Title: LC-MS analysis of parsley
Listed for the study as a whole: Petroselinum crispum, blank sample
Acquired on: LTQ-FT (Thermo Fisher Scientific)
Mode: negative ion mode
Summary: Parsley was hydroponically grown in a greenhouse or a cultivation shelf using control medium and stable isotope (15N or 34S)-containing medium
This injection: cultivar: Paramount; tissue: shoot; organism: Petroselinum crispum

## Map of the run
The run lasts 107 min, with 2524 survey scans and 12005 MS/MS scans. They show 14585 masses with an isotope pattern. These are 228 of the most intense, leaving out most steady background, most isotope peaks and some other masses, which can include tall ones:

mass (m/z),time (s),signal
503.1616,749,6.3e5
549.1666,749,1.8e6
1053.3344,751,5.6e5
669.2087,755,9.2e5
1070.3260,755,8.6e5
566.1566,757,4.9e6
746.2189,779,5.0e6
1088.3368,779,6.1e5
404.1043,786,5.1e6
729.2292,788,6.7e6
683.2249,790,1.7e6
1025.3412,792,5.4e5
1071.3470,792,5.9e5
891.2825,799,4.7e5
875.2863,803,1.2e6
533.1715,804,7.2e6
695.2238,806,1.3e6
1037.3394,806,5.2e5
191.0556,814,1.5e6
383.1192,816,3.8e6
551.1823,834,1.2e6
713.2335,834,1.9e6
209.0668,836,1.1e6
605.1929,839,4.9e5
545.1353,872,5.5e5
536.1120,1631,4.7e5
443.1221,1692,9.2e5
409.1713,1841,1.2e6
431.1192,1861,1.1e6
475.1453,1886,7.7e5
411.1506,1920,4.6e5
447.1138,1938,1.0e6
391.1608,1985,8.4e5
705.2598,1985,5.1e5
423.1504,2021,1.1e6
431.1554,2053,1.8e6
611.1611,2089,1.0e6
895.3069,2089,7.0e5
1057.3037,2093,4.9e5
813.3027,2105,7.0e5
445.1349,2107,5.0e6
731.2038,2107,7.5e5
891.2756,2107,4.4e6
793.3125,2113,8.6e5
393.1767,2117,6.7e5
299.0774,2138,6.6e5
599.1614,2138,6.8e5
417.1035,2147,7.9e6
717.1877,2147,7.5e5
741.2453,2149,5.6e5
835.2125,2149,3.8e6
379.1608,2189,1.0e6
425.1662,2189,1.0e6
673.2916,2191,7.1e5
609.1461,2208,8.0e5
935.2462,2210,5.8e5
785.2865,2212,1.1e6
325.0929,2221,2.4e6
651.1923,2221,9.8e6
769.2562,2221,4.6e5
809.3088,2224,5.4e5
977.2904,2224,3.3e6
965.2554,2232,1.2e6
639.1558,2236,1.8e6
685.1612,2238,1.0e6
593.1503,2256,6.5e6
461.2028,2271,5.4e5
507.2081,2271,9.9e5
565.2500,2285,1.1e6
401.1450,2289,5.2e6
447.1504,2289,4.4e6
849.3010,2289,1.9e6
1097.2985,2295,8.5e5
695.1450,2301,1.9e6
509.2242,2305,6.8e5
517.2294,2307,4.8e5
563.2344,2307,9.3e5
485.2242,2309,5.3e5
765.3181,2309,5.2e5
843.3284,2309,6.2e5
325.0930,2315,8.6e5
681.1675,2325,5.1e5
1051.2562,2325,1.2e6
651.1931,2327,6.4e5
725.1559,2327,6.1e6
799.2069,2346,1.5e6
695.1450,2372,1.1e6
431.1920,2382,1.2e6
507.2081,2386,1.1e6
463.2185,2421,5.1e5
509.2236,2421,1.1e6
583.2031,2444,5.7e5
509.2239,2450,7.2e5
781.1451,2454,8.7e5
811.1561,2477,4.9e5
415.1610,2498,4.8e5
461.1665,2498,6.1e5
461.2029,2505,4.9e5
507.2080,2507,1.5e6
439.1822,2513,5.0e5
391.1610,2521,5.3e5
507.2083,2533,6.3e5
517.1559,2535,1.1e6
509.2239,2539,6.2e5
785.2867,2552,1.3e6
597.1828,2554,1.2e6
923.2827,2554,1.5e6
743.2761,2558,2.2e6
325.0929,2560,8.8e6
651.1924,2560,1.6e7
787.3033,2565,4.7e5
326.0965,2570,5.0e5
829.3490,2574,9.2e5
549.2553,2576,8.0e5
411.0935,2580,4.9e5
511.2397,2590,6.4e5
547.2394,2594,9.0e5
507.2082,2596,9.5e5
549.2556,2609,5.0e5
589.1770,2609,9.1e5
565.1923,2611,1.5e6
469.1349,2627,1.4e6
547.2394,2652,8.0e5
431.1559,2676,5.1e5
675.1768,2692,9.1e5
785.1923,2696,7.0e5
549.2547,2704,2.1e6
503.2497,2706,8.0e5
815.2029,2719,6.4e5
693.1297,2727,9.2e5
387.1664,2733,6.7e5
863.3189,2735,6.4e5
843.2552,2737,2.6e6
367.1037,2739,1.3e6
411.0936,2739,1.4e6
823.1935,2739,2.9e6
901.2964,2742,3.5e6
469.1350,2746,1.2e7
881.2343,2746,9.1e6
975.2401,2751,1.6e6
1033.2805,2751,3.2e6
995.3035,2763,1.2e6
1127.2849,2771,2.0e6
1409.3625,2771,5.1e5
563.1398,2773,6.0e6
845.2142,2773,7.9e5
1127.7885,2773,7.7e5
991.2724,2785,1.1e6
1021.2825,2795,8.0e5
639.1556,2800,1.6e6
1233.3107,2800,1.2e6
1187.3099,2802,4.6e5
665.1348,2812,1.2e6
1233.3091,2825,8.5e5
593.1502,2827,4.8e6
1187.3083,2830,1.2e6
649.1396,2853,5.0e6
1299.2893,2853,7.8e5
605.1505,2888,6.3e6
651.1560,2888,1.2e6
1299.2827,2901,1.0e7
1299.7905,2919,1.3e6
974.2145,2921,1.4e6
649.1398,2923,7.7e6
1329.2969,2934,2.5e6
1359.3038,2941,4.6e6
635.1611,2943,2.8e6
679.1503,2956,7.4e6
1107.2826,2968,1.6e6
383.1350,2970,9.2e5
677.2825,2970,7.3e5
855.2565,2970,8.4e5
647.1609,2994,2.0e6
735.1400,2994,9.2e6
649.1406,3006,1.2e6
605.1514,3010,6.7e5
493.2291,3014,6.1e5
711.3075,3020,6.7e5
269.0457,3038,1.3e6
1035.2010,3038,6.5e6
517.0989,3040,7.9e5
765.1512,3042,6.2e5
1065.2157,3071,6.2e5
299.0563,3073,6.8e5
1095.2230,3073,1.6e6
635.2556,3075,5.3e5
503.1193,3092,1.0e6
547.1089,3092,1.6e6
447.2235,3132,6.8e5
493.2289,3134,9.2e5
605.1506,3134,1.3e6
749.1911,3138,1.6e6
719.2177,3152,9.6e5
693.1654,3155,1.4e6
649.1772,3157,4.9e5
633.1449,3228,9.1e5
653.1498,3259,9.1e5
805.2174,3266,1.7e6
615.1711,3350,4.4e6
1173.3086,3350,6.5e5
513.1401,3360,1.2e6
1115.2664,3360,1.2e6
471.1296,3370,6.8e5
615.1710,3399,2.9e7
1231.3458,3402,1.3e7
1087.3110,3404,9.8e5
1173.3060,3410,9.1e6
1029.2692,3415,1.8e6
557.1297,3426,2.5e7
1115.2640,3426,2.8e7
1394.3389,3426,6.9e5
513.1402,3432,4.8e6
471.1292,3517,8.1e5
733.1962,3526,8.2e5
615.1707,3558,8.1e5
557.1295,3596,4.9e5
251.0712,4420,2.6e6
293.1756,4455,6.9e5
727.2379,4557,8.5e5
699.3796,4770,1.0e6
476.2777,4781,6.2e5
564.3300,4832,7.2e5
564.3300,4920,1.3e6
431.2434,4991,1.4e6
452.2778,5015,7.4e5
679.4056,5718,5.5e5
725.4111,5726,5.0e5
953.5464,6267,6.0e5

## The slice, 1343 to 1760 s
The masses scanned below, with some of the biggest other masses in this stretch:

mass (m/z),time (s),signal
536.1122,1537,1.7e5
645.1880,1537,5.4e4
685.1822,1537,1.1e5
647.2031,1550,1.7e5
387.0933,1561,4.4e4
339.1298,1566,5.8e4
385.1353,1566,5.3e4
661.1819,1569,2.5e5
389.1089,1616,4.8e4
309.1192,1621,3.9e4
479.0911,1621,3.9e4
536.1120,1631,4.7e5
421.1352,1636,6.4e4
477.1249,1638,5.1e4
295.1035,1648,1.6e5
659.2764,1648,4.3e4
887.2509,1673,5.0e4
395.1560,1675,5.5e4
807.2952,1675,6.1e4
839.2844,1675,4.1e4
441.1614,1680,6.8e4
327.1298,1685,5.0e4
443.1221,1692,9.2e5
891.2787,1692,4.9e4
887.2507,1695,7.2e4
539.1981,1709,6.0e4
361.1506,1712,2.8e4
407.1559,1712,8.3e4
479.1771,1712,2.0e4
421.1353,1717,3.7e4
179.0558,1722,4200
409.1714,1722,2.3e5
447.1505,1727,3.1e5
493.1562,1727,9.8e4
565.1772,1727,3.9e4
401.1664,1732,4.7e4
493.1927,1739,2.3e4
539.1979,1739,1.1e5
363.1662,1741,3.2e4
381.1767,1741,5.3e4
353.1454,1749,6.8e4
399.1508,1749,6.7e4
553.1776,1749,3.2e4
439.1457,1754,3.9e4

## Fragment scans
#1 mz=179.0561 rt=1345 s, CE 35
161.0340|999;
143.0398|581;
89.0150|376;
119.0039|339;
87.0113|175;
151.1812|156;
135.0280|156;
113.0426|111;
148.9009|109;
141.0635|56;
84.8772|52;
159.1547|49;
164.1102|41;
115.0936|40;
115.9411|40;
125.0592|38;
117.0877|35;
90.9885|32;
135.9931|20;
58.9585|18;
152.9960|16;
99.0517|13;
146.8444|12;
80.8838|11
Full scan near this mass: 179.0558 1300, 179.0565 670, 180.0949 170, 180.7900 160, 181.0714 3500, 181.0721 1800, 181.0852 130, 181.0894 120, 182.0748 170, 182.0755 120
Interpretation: Ion formula probably C6H11O6-. A better scan would help confirm this. Some main peaks are unassigned, so the spectrum may be mixed.

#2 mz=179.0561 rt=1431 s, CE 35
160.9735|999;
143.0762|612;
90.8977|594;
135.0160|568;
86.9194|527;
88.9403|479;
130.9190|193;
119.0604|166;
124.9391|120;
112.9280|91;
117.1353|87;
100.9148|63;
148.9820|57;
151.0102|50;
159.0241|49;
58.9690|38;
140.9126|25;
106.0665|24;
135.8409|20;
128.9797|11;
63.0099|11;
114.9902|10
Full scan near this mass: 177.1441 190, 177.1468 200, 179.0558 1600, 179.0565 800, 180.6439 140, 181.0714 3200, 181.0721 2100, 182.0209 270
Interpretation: Ion formula probably C6H11O6-. Some main peaks are unassigned, so the spectrum may be mixed.

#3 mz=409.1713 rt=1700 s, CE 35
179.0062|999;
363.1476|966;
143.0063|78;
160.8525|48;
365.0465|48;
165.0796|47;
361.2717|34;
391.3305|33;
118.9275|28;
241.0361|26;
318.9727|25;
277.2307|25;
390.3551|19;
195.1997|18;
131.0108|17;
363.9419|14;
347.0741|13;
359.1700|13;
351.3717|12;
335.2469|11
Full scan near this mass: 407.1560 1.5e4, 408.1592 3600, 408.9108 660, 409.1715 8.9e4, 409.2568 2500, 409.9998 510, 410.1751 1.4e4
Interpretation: Ion formula probably C17H29O11-. A better scan would help confirm this.

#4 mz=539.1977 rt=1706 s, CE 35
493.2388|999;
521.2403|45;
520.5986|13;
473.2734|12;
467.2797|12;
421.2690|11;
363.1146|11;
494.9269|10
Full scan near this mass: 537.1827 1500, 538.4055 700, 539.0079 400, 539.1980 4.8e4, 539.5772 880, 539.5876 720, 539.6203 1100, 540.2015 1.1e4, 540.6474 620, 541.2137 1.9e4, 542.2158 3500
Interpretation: Ion formula probably C22H35O15-. A better scan would help confirm this. Some main peaks are unassigned, so the spectrum may be mixed.

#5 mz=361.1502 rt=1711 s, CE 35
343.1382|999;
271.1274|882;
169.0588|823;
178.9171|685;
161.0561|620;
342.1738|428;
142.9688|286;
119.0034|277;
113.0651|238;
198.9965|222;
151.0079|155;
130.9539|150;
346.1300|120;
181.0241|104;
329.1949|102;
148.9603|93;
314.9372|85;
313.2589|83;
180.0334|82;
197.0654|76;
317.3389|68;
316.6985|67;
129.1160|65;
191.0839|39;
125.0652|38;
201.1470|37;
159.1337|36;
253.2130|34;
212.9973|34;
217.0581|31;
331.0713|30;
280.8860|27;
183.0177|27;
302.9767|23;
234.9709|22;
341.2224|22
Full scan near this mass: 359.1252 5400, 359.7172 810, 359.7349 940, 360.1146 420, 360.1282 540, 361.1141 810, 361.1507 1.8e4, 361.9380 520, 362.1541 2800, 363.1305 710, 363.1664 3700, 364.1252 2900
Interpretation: Ion formula probably C16H25O9-. This ion alone may not settle the call. Some main peaks are unassigned, so the spectrum may be mixed.

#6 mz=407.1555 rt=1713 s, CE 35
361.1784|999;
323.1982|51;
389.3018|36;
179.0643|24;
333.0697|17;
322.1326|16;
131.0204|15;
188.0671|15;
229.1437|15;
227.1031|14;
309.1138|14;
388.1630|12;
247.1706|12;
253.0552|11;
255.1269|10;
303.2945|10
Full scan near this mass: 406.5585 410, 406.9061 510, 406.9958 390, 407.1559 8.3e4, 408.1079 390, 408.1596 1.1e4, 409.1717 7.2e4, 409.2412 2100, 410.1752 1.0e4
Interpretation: Composition C17H27O11-; not identified further. A better scan would help confirm this. Some main peaks are unassigned, so the spectrum may be mixed.

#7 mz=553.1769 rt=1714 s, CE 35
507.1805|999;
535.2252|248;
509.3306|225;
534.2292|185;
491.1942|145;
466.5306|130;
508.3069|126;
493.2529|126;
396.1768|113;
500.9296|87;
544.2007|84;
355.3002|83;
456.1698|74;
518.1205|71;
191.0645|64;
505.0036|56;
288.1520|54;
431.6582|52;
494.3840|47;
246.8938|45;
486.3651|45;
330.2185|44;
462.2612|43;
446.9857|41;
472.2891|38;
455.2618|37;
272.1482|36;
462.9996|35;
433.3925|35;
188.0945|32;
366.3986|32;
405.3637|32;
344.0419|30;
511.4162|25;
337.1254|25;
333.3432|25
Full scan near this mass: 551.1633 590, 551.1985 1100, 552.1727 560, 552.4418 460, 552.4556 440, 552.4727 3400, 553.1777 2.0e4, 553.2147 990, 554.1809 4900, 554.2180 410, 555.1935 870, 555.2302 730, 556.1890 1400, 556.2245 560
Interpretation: Ion formula probably C22H33O16-. Some main peaks are unassigned, so the spectrum may be mixed.

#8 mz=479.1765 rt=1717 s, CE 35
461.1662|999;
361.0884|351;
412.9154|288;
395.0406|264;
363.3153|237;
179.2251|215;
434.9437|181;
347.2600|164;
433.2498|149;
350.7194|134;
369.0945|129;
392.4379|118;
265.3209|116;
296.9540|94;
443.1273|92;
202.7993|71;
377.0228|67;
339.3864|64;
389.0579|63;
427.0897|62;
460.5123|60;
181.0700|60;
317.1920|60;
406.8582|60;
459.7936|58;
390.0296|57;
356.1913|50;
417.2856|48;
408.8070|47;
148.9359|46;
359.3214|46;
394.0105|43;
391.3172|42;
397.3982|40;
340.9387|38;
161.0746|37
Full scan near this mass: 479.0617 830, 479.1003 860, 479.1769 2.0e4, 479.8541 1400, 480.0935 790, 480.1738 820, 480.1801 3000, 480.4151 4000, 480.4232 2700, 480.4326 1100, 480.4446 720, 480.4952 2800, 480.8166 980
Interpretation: Ion formula probably C20H31O13-. This ion alone may not settle the call. Some main peaks are unassigned, so the spectrum may be mixed.

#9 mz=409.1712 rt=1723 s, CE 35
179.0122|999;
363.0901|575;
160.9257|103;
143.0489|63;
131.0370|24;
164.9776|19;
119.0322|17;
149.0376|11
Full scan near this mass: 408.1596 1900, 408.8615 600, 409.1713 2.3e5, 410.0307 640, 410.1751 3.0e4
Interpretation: Ion formula probably C17H29O11-. A better scan would help confirm this.

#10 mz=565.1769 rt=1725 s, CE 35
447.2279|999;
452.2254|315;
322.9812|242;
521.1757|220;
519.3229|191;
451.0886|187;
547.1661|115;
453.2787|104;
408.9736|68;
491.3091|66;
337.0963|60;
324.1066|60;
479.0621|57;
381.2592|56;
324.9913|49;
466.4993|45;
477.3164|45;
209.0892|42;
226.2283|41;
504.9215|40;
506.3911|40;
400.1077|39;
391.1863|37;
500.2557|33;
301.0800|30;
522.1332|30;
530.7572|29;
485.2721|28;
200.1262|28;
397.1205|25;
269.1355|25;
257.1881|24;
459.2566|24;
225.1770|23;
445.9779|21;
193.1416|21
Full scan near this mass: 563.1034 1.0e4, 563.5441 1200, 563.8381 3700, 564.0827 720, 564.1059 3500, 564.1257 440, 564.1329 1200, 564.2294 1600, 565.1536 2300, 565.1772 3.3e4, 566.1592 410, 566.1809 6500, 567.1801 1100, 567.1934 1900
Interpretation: Ion formula probably C23H33O16-. A better scan would help confirm this. Some main peaks are unassigned, so the spectrum may be mixed.

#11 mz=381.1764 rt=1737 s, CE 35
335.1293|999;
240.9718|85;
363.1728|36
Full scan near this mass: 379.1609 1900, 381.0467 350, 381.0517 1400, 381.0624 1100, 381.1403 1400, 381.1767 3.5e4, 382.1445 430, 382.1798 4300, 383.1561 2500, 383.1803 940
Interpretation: Ion formula probably C16H29O10-. A better scan would help confirm this. Some main peaks are unassigned, so the spectrum may be mixed.

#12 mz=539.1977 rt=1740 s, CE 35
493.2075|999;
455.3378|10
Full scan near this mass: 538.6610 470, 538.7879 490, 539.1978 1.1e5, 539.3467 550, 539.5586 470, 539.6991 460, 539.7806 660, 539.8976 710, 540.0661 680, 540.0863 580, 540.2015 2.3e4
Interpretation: Ion formula probably C22H35O15-. A better scan would help confirm this. Some main peaks are unassigned, so the spectrum may be mixed.

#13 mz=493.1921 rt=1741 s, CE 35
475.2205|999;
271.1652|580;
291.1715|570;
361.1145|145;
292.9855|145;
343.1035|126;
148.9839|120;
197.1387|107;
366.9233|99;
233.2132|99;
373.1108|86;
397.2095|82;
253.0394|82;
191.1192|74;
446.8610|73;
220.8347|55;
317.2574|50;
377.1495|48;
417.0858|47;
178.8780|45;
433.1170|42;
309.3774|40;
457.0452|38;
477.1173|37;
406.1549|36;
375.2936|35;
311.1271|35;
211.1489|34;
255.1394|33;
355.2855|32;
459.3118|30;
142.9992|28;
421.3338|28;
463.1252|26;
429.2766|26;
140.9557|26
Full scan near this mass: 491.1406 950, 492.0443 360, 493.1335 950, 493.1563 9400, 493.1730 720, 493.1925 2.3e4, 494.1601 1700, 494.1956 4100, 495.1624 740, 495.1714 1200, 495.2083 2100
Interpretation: Ion formula probably C21H33O13-. This ion alone may not settle the call. Some main peaks are unassigned, so the spectrum may be mixed.

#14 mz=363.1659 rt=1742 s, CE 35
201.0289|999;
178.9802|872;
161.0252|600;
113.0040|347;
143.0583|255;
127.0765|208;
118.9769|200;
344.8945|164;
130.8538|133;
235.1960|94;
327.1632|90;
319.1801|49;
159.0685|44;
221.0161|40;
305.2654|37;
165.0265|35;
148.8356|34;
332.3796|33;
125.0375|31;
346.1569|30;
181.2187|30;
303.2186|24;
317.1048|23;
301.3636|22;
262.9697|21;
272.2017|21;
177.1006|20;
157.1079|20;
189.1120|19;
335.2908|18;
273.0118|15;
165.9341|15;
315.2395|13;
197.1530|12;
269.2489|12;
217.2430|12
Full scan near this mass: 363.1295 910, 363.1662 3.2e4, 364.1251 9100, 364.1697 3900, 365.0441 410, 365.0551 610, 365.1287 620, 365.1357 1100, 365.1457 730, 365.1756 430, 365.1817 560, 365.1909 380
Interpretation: Ion formula probably C16H27O9-. This ion alone may not settle the call. Some main peaks are unassigned, so the spectrum may be mixed.

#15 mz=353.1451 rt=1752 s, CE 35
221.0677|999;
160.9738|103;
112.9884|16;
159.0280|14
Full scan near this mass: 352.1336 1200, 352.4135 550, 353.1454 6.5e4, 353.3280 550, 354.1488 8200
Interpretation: Composition C14H25O10-; not identified further.
Peak assignments: 160.9738 C4HO7-; 221.0677 C8H13O7- (loss of C6H12O3)

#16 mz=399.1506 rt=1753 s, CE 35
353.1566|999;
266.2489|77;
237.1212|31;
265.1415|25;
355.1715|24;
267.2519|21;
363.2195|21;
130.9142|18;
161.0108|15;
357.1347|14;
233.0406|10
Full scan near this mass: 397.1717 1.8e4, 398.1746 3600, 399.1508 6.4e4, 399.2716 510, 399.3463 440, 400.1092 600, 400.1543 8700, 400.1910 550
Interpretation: Ion formula probably C15H27O12-. This ion alone may not settle the call. Some main peaks are unassigned, so the spectrum may be mixed.

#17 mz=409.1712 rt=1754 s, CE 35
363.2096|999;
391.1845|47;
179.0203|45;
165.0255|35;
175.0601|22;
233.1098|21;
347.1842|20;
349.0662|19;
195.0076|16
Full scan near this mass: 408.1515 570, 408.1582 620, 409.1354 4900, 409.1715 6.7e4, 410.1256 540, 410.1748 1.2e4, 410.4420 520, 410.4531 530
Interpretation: Composition C17H29O11-; not identified further. A better scan would help confirm this. Some main peaks are unassigned, so the spectrum may be mixed.

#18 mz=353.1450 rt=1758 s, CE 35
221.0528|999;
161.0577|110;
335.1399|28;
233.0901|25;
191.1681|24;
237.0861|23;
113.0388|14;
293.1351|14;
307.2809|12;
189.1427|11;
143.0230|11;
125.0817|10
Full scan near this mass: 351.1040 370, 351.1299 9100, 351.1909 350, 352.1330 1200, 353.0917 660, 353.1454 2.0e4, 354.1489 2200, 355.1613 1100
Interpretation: Ion formula probably C14H25O10-. A better scan would help confirm this.

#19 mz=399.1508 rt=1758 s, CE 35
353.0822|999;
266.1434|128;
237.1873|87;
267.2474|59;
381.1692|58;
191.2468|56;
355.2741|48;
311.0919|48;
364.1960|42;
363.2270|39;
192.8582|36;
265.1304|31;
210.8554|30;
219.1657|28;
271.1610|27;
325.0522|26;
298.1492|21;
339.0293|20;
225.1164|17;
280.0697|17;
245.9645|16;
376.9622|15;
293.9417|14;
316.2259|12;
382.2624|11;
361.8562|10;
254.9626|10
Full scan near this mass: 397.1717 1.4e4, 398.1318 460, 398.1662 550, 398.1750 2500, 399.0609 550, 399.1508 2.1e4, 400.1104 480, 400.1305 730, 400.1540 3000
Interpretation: Ion formula probably C15H27O12-. This ion alone may not settle the call. Some main peaks are unassigned, so the spectrum may be mixed.

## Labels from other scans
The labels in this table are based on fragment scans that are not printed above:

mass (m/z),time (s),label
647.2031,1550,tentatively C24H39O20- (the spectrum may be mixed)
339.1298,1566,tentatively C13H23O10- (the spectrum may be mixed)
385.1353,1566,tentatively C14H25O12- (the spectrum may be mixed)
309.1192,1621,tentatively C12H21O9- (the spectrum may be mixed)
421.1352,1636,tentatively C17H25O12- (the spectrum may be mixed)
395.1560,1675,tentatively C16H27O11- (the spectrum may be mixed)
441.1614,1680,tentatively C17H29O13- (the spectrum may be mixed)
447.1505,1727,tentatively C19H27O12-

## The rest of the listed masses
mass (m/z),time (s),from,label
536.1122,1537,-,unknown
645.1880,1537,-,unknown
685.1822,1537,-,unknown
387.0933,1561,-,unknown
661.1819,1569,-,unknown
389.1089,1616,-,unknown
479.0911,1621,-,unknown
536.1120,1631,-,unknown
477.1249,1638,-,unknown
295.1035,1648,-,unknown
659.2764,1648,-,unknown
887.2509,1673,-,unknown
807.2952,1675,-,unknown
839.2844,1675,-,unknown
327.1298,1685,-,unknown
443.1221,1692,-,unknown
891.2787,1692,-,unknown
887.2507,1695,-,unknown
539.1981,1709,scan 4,tentatively C22H35O15- (the spectrum may be mixed)
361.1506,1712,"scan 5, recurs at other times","tentatively C16H25O9- (the spectrum may be mixed) (perhaps background, or a peak's tail)"
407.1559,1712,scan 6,probably C17H27O11- (the spectrum may be mixed)
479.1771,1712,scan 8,tentatively C20H31O13- (the spectrum may be mixed)
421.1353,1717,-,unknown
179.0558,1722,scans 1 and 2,tentatively C6H11O6- (the spectrum may be mixed)
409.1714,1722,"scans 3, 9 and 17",tentatively C17H29O11-
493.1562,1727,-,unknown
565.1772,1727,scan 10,tentatively C23H33O16- (the spectrum may be mixed)
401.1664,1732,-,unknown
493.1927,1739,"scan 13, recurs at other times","tentatively C21H33O13- (the spectrum may be mixed) (perhaps background, or a peak's tail)"
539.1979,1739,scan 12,tentatively C22H35O15- (the spectrum may be mixed)
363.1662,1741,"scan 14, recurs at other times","tentatively C16H27O9- (the spectrum may be mixed) (perhaps background, or a peak's tail)"
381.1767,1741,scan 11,tentatively C16H29O10- (the spectrum may be mixed)
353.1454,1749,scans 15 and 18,C14H25O10-
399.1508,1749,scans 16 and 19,tentatively C15H27O12- (the spectrum may be mixed)
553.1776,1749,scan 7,tentatively C22H33O16- (the spectrum may be mixed)
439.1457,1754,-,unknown